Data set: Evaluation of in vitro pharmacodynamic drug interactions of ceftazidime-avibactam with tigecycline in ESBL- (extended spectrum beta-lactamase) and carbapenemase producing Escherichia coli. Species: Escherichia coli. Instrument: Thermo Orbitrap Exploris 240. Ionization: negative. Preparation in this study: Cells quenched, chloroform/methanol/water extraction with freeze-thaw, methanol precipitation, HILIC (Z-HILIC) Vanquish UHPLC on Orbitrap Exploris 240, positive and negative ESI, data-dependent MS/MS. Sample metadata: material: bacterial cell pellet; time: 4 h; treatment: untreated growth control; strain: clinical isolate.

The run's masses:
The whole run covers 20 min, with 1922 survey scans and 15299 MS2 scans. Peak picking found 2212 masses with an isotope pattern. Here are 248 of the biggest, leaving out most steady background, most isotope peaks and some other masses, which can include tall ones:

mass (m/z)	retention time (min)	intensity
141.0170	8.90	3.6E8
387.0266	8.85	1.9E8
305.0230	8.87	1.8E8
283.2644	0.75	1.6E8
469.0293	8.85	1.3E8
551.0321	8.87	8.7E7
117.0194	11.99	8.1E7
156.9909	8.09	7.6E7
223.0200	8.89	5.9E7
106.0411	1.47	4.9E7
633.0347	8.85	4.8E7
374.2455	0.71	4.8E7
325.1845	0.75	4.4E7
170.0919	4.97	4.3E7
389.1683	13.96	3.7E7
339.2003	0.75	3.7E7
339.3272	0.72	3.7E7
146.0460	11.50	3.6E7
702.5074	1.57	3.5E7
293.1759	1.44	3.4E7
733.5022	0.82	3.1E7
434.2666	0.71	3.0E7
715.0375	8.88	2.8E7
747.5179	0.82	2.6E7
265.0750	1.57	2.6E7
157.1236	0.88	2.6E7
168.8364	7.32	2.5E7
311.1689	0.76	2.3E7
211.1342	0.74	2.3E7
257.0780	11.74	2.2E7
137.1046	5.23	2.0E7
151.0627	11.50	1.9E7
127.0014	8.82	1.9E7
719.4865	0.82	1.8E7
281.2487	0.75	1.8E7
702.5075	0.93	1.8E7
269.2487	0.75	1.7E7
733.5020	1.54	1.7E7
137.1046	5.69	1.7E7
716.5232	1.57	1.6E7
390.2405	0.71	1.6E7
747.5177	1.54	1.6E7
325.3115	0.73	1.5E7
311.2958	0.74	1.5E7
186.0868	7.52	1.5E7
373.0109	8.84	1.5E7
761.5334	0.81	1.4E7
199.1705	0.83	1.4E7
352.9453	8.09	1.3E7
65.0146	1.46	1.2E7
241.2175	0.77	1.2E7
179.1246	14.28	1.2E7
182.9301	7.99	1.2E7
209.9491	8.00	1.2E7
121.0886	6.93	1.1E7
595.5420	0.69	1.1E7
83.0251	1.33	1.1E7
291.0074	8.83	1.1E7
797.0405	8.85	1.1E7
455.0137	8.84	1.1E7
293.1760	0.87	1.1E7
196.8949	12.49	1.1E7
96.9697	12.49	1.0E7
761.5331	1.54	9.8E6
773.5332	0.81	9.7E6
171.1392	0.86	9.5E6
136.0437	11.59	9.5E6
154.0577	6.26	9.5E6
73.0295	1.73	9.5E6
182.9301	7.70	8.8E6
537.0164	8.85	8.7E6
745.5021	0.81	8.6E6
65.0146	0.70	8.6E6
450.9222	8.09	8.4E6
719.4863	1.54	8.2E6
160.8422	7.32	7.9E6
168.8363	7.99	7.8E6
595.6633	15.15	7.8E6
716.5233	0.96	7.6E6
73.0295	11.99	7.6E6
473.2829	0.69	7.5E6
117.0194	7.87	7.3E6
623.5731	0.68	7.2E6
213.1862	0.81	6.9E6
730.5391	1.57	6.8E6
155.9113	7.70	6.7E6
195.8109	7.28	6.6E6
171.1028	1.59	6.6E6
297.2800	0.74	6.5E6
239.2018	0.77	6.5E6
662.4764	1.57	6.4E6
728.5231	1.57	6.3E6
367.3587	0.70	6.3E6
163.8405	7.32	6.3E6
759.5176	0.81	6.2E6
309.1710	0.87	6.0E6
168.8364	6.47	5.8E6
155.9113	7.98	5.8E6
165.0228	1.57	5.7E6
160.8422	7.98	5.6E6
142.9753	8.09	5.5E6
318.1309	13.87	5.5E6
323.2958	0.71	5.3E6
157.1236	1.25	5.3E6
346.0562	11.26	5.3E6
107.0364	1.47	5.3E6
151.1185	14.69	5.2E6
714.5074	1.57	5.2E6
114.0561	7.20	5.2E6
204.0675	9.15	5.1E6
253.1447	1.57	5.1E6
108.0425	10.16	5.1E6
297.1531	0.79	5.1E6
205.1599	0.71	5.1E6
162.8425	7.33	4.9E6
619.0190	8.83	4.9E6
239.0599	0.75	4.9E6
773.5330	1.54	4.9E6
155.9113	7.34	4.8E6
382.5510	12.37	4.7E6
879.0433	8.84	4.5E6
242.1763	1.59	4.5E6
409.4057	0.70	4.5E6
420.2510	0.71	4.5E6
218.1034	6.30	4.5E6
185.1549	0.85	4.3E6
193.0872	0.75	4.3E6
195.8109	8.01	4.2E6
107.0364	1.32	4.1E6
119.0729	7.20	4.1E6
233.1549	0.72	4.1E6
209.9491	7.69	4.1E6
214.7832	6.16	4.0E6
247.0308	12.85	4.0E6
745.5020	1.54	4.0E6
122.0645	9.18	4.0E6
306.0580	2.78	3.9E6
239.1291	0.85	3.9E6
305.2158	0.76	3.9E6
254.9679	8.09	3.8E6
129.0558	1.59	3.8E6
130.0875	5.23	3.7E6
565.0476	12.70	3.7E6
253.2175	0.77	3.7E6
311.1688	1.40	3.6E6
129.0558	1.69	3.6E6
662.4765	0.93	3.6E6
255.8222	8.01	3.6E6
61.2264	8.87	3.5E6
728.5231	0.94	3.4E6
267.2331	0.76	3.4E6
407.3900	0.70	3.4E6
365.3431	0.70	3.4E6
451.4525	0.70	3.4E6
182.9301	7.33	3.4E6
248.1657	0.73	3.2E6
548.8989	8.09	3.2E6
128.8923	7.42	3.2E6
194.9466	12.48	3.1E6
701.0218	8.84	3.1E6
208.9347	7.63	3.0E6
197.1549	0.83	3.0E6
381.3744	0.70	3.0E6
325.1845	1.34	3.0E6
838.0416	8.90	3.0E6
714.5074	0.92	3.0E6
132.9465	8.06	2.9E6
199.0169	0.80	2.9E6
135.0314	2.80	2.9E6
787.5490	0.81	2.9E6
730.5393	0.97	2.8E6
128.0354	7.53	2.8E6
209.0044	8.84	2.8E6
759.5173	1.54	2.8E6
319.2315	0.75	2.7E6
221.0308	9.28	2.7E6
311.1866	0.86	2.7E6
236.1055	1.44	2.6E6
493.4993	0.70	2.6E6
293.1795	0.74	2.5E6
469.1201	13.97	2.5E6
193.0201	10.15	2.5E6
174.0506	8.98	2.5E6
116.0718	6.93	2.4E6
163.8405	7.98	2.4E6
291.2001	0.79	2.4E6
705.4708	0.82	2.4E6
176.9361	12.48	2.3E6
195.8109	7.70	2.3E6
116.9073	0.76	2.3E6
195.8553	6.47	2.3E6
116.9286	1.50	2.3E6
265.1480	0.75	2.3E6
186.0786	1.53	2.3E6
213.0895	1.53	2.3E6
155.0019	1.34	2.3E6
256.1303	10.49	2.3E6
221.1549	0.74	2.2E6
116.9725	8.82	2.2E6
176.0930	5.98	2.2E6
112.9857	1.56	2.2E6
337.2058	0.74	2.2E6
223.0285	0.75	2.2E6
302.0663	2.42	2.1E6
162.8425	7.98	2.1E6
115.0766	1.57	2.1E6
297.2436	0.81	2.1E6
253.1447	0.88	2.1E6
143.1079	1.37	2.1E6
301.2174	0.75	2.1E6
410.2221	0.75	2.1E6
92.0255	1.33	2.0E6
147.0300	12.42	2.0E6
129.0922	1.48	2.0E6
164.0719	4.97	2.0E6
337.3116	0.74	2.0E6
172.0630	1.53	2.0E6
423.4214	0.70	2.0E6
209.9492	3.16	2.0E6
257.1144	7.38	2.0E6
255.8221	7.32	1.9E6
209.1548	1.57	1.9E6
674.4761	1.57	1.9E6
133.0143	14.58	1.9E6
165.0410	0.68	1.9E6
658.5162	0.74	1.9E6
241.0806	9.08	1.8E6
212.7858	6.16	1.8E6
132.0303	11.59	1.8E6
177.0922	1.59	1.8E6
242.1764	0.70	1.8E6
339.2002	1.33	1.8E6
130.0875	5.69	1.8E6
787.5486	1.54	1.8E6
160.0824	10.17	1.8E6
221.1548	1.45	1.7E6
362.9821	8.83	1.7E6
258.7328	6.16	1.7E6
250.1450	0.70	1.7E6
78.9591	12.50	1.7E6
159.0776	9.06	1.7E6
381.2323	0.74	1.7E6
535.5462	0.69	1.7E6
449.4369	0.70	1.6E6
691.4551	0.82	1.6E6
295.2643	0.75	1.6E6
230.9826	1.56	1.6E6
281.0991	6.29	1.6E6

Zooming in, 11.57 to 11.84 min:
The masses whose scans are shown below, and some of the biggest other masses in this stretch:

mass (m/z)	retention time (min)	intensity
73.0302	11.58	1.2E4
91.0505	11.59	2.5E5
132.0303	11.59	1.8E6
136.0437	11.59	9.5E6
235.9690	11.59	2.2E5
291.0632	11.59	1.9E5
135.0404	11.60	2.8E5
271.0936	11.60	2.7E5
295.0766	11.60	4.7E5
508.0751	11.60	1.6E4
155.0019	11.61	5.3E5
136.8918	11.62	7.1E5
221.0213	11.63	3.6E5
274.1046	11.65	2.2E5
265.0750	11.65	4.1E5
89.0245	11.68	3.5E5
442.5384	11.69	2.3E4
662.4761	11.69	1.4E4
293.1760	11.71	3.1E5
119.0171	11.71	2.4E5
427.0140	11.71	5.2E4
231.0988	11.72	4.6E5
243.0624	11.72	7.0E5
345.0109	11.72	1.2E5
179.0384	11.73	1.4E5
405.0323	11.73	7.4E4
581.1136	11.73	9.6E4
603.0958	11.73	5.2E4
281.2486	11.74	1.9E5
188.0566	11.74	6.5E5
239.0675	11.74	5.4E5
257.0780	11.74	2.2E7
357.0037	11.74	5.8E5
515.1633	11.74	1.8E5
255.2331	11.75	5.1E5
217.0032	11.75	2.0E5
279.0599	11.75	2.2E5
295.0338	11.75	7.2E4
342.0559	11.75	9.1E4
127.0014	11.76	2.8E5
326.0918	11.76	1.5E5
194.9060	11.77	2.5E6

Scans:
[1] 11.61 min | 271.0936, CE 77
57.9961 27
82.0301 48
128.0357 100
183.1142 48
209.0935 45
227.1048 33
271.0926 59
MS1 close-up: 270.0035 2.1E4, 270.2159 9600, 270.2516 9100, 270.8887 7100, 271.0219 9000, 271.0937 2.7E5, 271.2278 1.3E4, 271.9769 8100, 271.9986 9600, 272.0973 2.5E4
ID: C11H15N2O6-; most likely C11H16N2O6 as [M-H]-. No structure assigned. Class: Carboxylic acids and derivatives.
Peaks: 82.0301 C4H4NO- loss of C7H11NO5 | 128.0357 C5H6NO3- loss of C6H9NO3 | 183.1142 C9H15N2O2- loss of C2O4 | 209.0935 C10H13N2O3- loss of CH2O3 | 227.1048 C10H15N2O4- loss of CO2 | 271.0926 precursor
Chance of each structure for C11H16N2O6 [M-H]-: 2-[[(2R)-5-oxopyrrolidine-2-carbonyl]amino]hexanedioic acid, O=C(O)CCCC(NC(=O)C1CCC(=O)N1)C(=O)O (in silico), p=0.13 | none of these, p=0.87

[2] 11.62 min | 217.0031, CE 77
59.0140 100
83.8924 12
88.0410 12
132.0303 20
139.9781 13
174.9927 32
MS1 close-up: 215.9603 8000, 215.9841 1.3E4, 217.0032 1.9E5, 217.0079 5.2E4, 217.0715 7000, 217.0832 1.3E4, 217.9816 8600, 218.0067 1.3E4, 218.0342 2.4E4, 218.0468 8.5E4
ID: Losses from the precursor: C2H2O to 174.9927. Formula candidates: C4H11O6P2-, score 0.14.

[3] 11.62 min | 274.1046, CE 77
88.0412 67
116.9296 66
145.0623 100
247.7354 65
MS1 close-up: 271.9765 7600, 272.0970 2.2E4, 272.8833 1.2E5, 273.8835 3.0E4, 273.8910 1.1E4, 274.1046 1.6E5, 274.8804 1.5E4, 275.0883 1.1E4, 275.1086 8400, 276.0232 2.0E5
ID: Ion formula probably C10H16N3O6-.
Peaks: 88.0412 C3H6NO2- loss of C7H10N2O4 | 145.0623 C5H9N2O3- loss of C5H7NO3
Chance of each structure for C10H17N3O6 [M-H]-: CNC(CC(=O)O)C(=O)NCC(=O)NC(C)C(=O)O (in silico), p=0.07 | Ala-Asp-Ala, CC(N)C(=O)NC(CC(=O)O)C(=O)NC(C)C(=O)O, p=0.03 | none of these, p=0.90

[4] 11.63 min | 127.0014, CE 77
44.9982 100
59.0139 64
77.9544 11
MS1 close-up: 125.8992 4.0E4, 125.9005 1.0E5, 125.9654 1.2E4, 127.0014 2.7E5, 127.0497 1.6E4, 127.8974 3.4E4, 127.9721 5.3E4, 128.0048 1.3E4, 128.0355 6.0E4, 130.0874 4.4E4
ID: Probably not a sample metabolite as such: salt cluster ion, C3H4O4Na-. A better scan would help confirm this.

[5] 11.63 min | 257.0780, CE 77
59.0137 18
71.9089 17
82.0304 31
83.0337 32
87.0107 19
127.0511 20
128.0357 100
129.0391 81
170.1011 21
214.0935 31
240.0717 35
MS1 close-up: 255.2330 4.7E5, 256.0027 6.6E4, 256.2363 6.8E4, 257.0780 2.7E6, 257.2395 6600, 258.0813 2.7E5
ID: Ion formula C10H13N2O6-; adduct and structure open.

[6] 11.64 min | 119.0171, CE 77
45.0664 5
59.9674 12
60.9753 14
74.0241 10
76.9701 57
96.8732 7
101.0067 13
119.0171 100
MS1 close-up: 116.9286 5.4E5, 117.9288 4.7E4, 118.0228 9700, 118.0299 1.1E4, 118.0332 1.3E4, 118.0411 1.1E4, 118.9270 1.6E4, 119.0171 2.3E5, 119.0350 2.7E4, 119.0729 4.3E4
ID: Ion formula probably C4H7O2S-. Class: Sulfonyls.
Peaks: 60.9753 CHOS- loss of C3H6O | 76.9701 CHO2S- loss of C3H6 | 101.0067 C4H5OS- loss of H2O | 119.0171 precursor

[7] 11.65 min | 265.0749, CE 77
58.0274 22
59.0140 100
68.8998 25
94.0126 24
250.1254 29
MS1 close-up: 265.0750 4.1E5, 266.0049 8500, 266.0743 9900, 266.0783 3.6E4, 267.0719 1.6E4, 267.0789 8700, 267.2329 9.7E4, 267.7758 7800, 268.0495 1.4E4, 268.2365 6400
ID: Ion formula probably C10H17O6S-. A better scan would help confirm this.
Peaks: 59.0140 C2H3O2-

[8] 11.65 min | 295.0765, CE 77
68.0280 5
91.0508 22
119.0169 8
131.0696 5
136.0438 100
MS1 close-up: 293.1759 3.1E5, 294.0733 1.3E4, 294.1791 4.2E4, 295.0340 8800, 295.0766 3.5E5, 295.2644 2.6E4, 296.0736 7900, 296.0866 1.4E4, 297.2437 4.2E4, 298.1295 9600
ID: Formula candidates: C13H15N2O4S-, score 0.28.

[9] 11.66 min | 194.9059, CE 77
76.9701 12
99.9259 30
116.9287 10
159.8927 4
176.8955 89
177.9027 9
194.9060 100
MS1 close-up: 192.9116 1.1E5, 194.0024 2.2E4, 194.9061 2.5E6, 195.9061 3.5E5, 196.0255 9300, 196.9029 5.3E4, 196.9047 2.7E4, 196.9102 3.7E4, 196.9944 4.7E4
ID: Likely inorganic or metal-containing ion.

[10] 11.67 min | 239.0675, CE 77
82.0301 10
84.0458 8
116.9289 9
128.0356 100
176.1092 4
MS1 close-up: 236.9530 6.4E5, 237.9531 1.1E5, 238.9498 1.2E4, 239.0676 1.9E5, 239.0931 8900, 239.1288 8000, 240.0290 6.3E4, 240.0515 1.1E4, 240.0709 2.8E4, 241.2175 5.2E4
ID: C10H11N2O5-; most likely C10H12N2O5 as [M-H]-. No structure assigned.
Peaks: 82.0301 C4H4NO- loss of C6H7NO4 | 84.0458 C4H6NO- loss of C6H5NO4 | 128.0356 C5H6NO3- loss of C5H5NO2
Chance of each structure for C10H12N2O5 [M-H]-: O=C1CCC(C(=O)OC(=O)C2CCC(=O)N2)N1, p=0.32 | O=C1CCC(C(=O)N2C(=O)CCC2C(=O)O)N1, p=0.12 | O=C1CCCN1C(=O)OC(=O)N1CCCC1=O, p=0.03 | none of these, p=0.53

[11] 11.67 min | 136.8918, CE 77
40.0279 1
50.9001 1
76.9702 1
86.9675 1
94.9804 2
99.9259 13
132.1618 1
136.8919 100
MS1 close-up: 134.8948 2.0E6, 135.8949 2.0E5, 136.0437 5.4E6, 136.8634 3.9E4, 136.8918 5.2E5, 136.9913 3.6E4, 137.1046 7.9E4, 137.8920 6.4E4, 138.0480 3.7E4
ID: Likely inorganic or metal-containing ion. A better scan would help confirm this.

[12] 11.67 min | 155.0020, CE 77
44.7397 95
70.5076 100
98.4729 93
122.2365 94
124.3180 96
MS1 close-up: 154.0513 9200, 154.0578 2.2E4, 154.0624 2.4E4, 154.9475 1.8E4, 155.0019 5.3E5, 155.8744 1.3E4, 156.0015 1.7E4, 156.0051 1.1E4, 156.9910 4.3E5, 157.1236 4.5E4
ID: Ion formula probably C3H7O5S-. A better scan would help confirm this. Some main peaks are unassigned, so the spectrum may be mixed.

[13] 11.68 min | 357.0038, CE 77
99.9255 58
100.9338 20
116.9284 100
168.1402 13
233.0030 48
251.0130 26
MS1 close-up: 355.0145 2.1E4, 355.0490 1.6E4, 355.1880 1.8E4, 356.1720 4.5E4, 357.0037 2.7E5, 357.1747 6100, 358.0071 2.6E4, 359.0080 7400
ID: Likely inorganic or metal-containing ion.

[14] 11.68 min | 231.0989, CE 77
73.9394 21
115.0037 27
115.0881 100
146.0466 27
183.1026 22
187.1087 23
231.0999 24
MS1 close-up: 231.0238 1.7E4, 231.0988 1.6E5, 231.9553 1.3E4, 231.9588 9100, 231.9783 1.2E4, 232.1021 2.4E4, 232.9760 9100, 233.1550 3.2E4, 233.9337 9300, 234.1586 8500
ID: C9H15N2O5-; most likely C9H16N2O5 as [M-H]-. No structure assigned. Class: Carboxylic acids and derivatives.
Peaks: 115.0037 C4H3O4- loss of C5H12N2O | 115.0881 C5H11N2O- loss of C4H4O4 | 146.0466 C5H8NO4- loss of C4H7NO | 187.1087 C8H15N2O3- loss of CO2 | 231.0999 precursor
Chance of each structure for C9H16N2O5 [M-H]-: H-val-asp-oh, CC(C)C(N)C(=O)NC(CC(=O)O)C(=O)O, p=0.48 | none of these, p=0.52

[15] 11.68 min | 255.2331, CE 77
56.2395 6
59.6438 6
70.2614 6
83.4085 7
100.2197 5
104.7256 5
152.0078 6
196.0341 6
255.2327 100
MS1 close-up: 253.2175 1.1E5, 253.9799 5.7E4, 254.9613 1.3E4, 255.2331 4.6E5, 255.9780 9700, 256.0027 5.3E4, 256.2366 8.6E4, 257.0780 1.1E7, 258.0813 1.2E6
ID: Ion formula C16H31O2-; adduct and structure open. A better scan would help confirm this.

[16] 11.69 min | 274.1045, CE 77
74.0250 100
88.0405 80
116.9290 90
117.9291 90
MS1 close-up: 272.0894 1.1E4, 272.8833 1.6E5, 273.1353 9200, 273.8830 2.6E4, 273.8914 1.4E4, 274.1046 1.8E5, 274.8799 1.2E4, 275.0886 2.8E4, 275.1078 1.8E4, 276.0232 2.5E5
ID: [M-H]- of C10H17N3O6; a weak lead is Norophthalmic acid, CC(NC(=O)CCC(N)C(=O)O)C(=O)NCC(=O)O or something close to it.
Peaks: 74.0250 C2H4NO2- | 88.0405 C3H6NO2- loss of C7H10N2O4
Chance of each structure for C10H17N3O6 [M-H]-: Norophthalmic acid, CC(NC(=O)CCC(N)C(=O)O)C(=O)NCC(=O)O, p=0.47 | CC(NC(=O)C(N)CCC(=O)NCC(=O)O)C(=O)O (in silico), p=0.03 | none of these, p=0.50

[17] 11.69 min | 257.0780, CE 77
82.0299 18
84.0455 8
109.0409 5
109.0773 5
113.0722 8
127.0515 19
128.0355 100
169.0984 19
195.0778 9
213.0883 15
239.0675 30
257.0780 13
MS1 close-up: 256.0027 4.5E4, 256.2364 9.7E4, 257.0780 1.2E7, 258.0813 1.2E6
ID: Ion formula C10H13N2O6-; adduct and structure open. Class: Carboxylic acids and derivatives.
Peaks: 82.0299 C4H4NO- loss of C6H9NO5 | 84.0455 C4H6NO- loss of C6H7NO5 | 109.0409 C5H5N2O- loss of C5H8O5 | 109.0773 C6H9N2- loss of C4H4O6 | 113.0722 C5H9N2O- loss of C5H4O5 | 127.0515 C5H7N2O2- loss of C5H6O4 | 128.0355 C5H6NO3- loss of C5H7NO3 | 169.0984 C8H13N2O2- loss of C2O4 | 195.0778 C9H11N2O3- loss of CH2O3 | 213.0883 C9H13N2O4- loss of CO2 | 239.0675 C10H11N2O5- loss of H2O | 257.0780 precursor

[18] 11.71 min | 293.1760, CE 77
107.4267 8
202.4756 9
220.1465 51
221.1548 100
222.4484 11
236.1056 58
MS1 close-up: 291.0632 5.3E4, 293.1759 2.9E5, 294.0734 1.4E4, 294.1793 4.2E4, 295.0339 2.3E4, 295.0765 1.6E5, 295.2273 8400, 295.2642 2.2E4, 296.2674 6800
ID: C17H25O4-; most likely C17H26O4 as [M-H]-. No structure assigned.
Peaks: 220.1465 C14H20O2-• | 221.1548 C14H21O2- loss of C3H4O2 | 236.1056 C13H16O4-•
Chance of each structure for C17H26O4 [M-H]-: CC(C)(C)C1=CC(O)(CCC(=O)O)C=C(C(C)(C)C)C1=O, p=0.36 | CCOC(=O)C1=CC(O)(C(C)(C)C)C(=O)C(C(C)(C)C)=C1, p=0.04 | (3,5-ditert-butyl-4-hydroxyphenyl) 3-hydroxypropanoate, CC(C)(C)c1cc(OC(=O)CCO)cc(C(C)(C)C)c1O, p=0.04 | none of these, p=0.56

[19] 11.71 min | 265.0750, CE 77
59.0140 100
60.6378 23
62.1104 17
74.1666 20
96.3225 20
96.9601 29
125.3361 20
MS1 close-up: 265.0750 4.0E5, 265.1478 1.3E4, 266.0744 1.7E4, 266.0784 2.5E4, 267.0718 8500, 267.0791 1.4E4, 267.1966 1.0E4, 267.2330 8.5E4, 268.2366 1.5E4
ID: C10H17O6S-; most likely C10H18O6S as [M-H]-. No structure assigned. A better scan would help confirm this.
Peaks: 59.0140 C2H3O2- | 96.9601 HO4S- loss of C10H16O2

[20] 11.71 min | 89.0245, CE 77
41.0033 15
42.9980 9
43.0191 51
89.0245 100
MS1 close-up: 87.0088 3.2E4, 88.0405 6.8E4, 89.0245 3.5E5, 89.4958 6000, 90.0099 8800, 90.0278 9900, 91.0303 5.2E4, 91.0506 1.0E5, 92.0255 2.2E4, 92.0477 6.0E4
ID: Ion formula C3H5O3-; adduct and structure open.
Peaks: 41.0033 C2HO- loss of CH4O2 | 43.0191 C2H3O- loss of CH2O2 | 89.0245 precursor

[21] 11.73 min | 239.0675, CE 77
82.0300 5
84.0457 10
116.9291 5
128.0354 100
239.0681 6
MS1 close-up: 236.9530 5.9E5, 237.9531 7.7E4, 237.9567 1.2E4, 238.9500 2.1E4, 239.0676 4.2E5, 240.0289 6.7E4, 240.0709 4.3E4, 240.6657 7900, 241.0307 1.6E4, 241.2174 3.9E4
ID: Comes out with scan 17, whose fragments include this mass, so it may be a piece formed before the scan. Going by this scan only: Ion formula C10H11N2O5-; adduct and structure open.
Peaks: 82.0300 C4H4NO- loss of C6H7NO4 | 84.0457 C4H6NO- loss of C6H5NO4 | 128.0354 C5H6NO3- loss of C5H5NO2 | 239.0681 precursor

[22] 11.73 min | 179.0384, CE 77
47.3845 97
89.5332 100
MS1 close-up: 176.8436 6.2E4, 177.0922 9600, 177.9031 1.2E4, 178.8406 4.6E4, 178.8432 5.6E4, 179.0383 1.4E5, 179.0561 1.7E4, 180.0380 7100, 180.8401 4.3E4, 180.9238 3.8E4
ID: Ion formula probably C6H11O4S-. This ion alone may not settle the call. Some main peaks are unassigned, so the spectrum may be mixed.

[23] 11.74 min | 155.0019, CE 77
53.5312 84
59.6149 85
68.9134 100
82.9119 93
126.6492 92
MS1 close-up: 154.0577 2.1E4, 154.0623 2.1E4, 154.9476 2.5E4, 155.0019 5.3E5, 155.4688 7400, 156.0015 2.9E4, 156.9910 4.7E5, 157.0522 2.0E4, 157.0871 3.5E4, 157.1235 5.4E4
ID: Ion formula probably C3H7O5S-. A better scan would help confirm this. Some main peaks are unassigned, so the spectrum may be mixed.

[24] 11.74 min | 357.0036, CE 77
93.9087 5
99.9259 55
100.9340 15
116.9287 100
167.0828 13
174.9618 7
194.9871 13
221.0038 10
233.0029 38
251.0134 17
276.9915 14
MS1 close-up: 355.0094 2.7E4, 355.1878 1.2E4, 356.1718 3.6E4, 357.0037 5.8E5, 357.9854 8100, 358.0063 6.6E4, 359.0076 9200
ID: Likely inorganic or metal-containing ion.

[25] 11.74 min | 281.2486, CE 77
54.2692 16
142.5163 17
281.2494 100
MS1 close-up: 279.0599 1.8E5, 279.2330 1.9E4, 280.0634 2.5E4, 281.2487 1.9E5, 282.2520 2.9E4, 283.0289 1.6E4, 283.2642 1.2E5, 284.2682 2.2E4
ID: Ion formula C18H33O2-; adduct and structure open. A better scan would help confirm this.

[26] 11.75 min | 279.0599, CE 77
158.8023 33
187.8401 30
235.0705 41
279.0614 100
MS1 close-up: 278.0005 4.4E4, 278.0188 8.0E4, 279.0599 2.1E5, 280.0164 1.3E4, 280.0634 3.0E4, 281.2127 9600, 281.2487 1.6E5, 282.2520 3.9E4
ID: Ion formula C10H12N2NaO6-; adduct and structure open. This ion alone may not settle the call.

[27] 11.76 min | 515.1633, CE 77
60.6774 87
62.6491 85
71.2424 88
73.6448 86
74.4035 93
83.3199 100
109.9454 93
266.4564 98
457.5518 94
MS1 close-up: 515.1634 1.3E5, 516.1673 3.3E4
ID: Ion formula C20H27N4O12-; adduct and structure open. This ion alone may not settle the call. Some main peaks are unassigned, so the spectrum may be mixed.

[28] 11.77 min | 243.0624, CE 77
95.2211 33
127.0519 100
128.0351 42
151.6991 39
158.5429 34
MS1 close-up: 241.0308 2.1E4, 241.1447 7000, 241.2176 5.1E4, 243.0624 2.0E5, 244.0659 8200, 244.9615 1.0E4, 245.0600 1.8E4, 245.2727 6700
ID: Ion formula C9H11N2O6-; adduct and structure open. Class: Carboxylic acids and derivatives.
Peaks: 127.0519 C5H7N2O2- loss of C4H4O4 | 128.0351 C5H6NO3- loss of C4H5NO3

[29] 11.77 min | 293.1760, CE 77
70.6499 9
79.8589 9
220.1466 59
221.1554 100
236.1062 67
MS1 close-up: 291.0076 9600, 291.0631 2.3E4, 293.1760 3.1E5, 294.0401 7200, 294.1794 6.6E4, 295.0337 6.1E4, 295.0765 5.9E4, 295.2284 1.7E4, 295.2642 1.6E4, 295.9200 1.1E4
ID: C17H25O4-; most likely C17H26O4 as [M-H]-. No structure assigned.
Peaks: 220.1466 C14H20O2-• | 221.1554 C14H21O2- loss of C3H4O2 | 236.1062 C13H16O4-•
Chance of each structure for C17H26O4 [M-H]-: CC(C)(C)C1=CC(O)(CCC(=O)O)C=C(C(C)(C)C)C1=O, p=0.36 | CCOC(=O)C1=CC(O)(C(C)(C)C)C(=O)C(C(C)(C)C)=C1, p=0.04 | (3,5-ditert-butyl-4-hydroxyphenyl) 3-hydroxypropanoate, CC(C)(C)c1cc(OC(=O)CCO)cc(C(C)(C)C)c1O, p=0.04 | none of these, p=0.56

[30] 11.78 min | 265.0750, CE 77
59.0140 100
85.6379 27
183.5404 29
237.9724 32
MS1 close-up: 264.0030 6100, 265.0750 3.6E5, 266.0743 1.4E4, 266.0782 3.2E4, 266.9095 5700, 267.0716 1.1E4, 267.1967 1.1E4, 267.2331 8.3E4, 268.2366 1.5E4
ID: Ion formula probably C10H17O6S-. A better scan would help confirm this.
Peaks: 59.0140 C2H3O2-

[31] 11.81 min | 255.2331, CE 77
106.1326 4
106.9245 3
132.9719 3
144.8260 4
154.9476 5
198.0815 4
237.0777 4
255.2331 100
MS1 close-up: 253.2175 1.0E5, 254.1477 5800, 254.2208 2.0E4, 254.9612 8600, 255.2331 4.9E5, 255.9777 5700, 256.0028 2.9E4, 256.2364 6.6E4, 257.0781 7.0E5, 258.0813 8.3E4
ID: Ion formula probably C16H31O2-.

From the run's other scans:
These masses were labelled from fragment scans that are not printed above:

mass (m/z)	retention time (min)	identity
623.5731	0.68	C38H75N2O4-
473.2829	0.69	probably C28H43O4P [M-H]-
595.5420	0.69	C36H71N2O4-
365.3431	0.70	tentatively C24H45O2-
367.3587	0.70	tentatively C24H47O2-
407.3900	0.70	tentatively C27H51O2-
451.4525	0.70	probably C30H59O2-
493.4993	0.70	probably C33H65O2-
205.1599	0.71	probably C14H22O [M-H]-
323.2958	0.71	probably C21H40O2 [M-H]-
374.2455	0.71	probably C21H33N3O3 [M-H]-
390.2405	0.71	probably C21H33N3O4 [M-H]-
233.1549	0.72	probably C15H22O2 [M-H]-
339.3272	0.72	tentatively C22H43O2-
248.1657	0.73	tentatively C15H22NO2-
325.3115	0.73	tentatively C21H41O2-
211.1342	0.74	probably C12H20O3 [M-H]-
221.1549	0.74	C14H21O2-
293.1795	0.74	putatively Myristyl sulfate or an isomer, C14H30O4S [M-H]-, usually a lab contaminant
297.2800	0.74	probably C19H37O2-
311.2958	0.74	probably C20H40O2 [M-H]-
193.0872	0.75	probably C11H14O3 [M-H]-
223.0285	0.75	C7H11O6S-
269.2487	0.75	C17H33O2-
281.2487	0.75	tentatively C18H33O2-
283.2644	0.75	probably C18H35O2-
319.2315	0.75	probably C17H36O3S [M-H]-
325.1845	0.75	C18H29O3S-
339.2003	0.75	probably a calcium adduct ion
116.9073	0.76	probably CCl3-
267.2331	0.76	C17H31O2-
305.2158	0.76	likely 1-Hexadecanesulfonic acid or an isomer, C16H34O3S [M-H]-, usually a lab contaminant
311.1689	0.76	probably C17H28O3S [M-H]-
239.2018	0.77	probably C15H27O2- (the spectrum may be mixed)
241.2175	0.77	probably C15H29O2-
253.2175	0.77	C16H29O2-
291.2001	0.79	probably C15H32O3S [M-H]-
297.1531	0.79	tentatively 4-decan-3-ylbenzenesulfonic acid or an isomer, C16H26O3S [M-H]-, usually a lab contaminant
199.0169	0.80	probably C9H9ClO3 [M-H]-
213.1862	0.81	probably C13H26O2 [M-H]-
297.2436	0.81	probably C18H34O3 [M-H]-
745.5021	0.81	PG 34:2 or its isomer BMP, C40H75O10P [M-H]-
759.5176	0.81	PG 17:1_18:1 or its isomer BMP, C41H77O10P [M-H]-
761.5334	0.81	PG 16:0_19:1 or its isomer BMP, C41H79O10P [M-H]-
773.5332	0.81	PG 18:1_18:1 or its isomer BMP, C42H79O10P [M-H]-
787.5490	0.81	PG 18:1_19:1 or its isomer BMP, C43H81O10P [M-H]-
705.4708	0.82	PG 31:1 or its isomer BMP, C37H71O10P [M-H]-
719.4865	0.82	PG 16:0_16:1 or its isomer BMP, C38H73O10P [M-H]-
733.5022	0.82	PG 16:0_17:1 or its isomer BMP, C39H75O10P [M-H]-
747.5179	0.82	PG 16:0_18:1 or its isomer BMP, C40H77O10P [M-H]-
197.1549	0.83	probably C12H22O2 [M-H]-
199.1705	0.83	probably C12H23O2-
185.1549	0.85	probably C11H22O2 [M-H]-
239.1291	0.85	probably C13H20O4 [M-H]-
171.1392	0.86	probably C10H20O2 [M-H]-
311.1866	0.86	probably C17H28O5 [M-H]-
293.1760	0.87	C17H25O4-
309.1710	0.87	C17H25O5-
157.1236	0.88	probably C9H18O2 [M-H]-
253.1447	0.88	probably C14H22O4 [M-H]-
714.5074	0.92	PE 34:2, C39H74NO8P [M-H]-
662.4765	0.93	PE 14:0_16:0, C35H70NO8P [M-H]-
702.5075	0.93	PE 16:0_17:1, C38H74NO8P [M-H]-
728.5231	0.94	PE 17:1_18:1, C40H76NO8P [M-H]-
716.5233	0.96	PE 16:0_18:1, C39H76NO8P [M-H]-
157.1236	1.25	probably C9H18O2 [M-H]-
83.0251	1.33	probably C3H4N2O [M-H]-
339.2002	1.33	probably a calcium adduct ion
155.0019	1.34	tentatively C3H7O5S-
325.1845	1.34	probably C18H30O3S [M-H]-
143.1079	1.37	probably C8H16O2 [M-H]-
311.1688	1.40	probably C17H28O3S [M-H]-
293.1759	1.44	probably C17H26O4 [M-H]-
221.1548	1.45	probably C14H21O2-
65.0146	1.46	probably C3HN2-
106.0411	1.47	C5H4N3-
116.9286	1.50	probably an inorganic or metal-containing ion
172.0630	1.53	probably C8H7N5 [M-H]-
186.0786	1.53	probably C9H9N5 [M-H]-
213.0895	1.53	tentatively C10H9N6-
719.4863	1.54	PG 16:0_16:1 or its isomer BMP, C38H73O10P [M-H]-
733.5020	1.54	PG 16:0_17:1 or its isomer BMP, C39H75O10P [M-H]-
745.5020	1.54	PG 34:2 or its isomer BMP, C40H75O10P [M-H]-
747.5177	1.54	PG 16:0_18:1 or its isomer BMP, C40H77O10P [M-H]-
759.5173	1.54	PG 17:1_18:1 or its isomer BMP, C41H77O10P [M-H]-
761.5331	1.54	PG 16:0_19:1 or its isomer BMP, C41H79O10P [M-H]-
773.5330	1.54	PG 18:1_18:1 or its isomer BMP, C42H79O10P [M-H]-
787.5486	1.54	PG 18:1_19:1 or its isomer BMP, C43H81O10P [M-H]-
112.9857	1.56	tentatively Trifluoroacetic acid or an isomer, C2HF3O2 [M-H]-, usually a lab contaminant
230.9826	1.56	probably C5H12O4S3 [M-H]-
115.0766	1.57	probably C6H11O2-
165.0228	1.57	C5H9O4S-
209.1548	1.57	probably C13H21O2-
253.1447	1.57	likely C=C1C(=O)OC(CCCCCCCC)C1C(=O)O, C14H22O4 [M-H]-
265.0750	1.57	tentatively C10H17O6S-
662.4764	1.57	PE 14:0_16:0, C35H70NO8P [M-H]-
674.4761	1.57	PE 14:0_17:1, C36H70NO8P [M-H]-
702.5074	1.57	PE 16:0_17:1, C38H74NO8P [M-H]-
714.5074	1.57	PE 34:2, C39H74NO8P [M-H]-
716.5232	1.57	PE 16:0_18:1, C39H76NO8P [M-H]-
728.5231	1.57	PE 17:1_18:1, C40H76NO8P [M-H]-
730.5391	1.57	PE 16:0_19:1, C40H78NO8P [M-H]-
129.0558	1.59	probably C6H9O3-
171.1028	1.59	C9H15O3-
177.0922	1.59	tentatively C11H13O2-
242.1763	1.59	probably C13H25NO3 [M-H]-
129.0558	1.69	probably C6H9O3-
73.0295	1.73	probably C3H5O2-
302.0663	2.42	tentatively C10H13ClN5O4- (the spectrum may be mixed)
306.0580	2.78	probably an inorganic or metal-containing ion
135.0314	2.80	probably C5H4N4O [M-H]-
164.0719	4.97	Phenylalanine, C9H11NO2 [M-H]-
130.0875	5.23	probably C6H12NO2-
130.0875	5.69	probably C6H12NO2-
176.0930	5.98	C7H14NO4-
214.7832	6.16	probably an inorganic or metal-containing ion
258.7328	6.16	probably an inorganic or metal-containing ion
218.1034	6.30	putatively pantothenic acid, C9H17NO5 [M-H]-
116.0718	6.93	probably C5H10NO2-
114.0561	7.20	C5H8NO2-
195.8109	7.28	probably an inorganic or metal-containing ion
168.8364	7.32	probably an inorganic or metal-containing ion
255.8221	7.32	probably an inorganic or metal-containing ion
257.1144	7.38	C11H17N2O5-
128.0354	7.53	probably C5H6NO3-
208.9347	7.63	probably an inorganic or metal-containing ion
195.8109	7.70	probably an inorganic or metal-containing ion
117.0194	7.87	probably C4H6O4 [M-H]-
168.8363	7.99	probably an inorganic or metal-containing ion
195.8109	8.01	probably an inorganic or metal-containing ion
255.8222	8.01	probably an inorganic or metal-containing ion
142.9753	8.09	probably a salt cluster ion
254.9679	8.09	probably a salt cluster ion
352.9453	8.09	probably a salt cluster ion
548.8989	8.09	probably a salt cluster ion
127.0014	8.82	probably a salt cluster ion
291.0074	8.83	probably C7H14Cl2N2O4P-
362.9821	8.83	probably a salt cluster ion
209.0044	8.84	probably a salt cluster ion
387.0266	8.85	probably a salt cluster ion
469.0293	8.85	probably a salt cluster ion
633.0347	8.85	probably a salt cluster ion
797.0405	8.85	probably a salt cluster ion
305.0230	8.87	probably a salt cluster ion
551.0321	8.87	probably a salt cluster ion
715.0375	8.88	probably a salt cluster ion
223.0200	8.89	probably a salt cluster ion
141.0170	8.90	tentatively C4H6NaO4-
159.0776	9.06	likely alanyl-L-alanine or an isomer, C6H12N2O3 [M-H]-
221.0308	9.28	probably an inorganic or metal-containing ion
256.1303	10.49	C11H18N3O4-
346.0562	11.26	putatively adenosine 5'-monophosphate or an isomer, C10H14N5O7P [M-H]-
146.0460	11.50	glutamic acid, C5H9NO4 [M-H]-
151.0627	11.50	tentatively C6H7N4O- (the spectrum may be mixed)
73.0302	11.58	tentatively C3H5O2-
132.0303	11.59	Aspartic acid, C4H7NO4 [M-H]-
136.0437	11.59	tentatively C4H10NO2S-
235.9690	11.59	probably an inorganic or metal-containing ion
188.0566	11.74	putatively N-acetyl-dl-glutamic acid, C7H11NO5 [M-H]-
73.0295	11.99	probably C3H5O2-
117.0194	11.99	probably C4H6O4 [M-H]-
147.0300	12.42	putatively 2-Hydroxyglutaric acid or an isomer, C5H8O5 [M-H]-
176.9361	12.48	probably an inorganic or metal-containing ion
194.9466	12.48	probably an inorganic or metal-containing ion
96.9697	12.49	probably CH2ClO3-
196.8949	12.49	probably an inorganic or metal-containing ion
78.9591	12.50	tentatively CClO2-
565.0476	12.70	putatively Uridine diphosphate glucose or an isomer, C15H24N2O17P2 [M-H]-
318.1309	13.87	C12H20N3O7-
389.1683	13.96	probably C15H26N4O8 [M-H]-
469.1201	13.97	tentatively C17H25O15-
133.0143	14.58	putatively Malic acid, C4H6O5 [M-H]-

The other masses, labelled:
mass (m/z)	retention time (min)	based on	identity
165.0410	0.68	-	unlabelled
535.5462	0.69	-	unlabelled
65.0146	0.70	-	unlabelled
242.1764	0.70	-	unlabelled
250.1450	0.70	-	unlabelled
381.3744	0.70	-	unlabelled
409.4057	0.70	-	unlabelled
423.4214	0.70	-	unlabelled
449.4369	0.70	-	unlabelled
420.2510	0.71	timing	probably [M+HCOO]- of the molecule that gives 374.2455 (C21H33N3O3)
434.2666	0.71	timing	probably [M+CH3COO]- of the molecule that gives 374.2455 (C21H33N3O3)
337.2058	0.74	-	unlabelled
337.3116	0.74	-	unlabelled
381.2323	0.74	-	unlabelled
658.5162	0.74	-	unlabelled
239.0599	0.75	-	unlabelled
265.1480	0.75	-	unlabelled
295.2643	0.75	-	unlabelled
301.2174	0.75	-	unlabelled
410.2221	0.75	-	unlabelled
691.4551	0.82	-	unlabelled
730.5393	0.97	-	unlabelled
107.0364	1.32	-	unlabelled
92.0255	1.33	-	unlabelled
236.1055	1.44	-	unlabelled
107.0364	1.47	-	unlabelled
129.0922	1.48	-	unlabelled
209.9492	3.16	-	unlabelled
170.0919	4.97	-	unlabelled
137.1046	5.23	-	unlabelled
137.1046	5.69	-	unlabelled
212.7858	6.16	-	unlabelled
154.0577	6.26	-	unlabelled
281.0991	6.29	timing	probably [M+NO3]- of the molecule that gives 218.1034 (putatively pantothenic acid)
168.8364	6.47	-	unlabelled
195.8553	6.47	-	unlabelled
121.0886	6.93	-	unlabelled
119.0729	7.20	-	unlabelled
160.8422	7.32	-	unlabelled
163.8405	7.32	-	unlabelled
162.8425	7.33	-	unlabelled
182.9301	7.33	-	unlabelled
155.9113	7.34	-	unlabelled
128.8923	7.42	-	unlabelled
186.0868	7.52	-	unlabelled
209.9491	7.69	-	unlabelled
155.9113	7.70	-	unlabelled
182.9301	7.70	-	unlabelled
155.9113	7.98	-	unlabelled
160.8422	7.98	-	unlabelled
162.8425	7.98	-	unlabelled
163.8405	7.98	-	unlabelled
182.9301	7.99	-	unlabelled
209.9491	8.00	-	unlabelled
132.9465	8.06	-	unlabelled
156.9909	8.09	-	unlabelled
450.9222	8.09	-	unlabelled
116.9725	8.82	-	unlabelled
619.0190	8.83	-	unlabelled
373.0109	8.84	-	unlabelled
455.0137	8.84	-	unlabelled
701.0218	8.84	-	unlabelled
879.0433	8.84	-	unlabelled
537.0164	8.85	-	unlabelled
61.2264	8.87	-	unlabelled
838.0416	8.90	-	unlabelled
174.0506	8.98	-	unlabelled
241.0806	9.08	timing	probably [M-H+CH3COONa]- of the molecule that gives 159.0776 (likely alanyl-L-alanine or an isomer)
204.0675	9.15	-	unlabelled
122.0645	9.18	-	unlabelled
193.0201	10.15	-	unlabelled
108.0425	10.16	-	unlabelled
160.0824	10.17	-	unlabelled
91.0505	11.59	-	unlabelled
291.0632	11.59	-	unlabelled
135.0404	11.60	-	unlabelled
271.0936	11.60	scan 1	probably C11H16N2O6 [M-H]-
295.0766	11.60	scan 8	unlabelled
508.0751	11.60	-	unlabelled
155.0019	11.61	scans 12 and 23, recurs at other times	tentatively C3H7O5S- (the spectrum may be mixed) (perhaps background, or a peak's tail)
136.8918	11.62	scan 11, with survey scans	probably an isotope peak of 134.8948
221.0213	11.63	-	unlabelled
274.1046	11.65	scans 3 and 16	tentatively Norophthalmic acid or an isomer, C10H17N3O6 [M-H]-
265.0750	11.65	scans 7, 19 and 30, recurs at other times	probably C10H18O6S [M-H]- (perhaps background, or a peak's tail)
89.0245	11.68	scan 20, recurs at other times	C3H5O3- (perhaps background, or a peak's tail)
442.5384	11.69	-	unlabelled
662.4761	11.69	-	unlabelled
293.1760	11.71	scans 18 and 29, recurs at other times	probably C17H26O4 [M-H]- (perhaps background, or a peak's tail)
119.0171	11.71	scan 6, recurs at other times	tentatively C4H7O2S- (perhaps background, or a peak's tail)
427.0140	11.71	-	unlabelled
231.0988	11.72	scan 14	probably C9H16N2O5 [M-H]-
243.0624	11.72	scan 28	C9H11N2O6-
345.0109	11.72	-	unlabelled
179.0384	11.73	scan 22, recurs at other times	tentatively C6H11O4S- (the spectrum may be mixed) (perhaps background, or a peak's tail)
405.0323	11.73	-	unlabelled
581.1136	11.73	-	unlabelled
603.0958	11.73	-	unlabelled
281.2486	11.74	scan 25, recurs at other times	probably C18H33O2- (perhaps background, or a peak's tail)
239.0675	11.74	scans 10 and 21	probably C10H12N2O5 [M-H]-
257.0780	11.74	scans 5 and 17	probably C10H13N2O6-
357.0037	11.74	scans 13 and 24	probably an inorganic or metal-containing ion
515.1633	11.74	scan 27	probably C20H27N4O12- (the spectrum may be mixed)
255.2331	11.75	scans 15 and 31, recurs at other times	probably C16H31O2- (perhaps background, or a peak's tail)
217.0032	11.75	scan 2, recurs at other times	unlabelled (perhaps background, or a peak's tail)
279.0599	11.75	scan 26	probably C10H12N2NaO6-
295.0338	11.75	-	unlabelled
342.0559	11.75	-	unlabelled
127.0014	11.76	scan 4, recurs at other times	probably a salt cluster ion (perhaps background, or a peak's tail)
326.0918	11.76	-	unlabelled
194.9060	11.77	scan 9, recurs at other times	probably an inorganic or metal-containing ion (perhaps background, or a peak's tail)
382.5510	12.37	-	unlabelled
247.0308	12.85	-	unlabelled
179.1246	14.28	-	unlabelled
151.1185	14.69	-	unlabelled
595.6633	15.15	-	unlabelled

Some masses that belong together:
- At 0.71 min, 3 masses probably come from one molecule, C21H33N3O3: 374.2455 [M-H]-, 420.2510 [M+HCOO]- and 434.2666 [M+CH3COO]-.
- At 6.30 min, 2 masses probably come from one molecule, putatively pantothenic acid (C9H17NO5): 218.1034 [M-H]- and 281.0991 [M+NO3]-.
- At 9.06 min, 2 masses probably come from one molecule, likely alanyl-L-alanine or an isomer (C6H12N2O3): 159.0776 [M-H]- and 241.0806 [M-H+CH3COONa]-.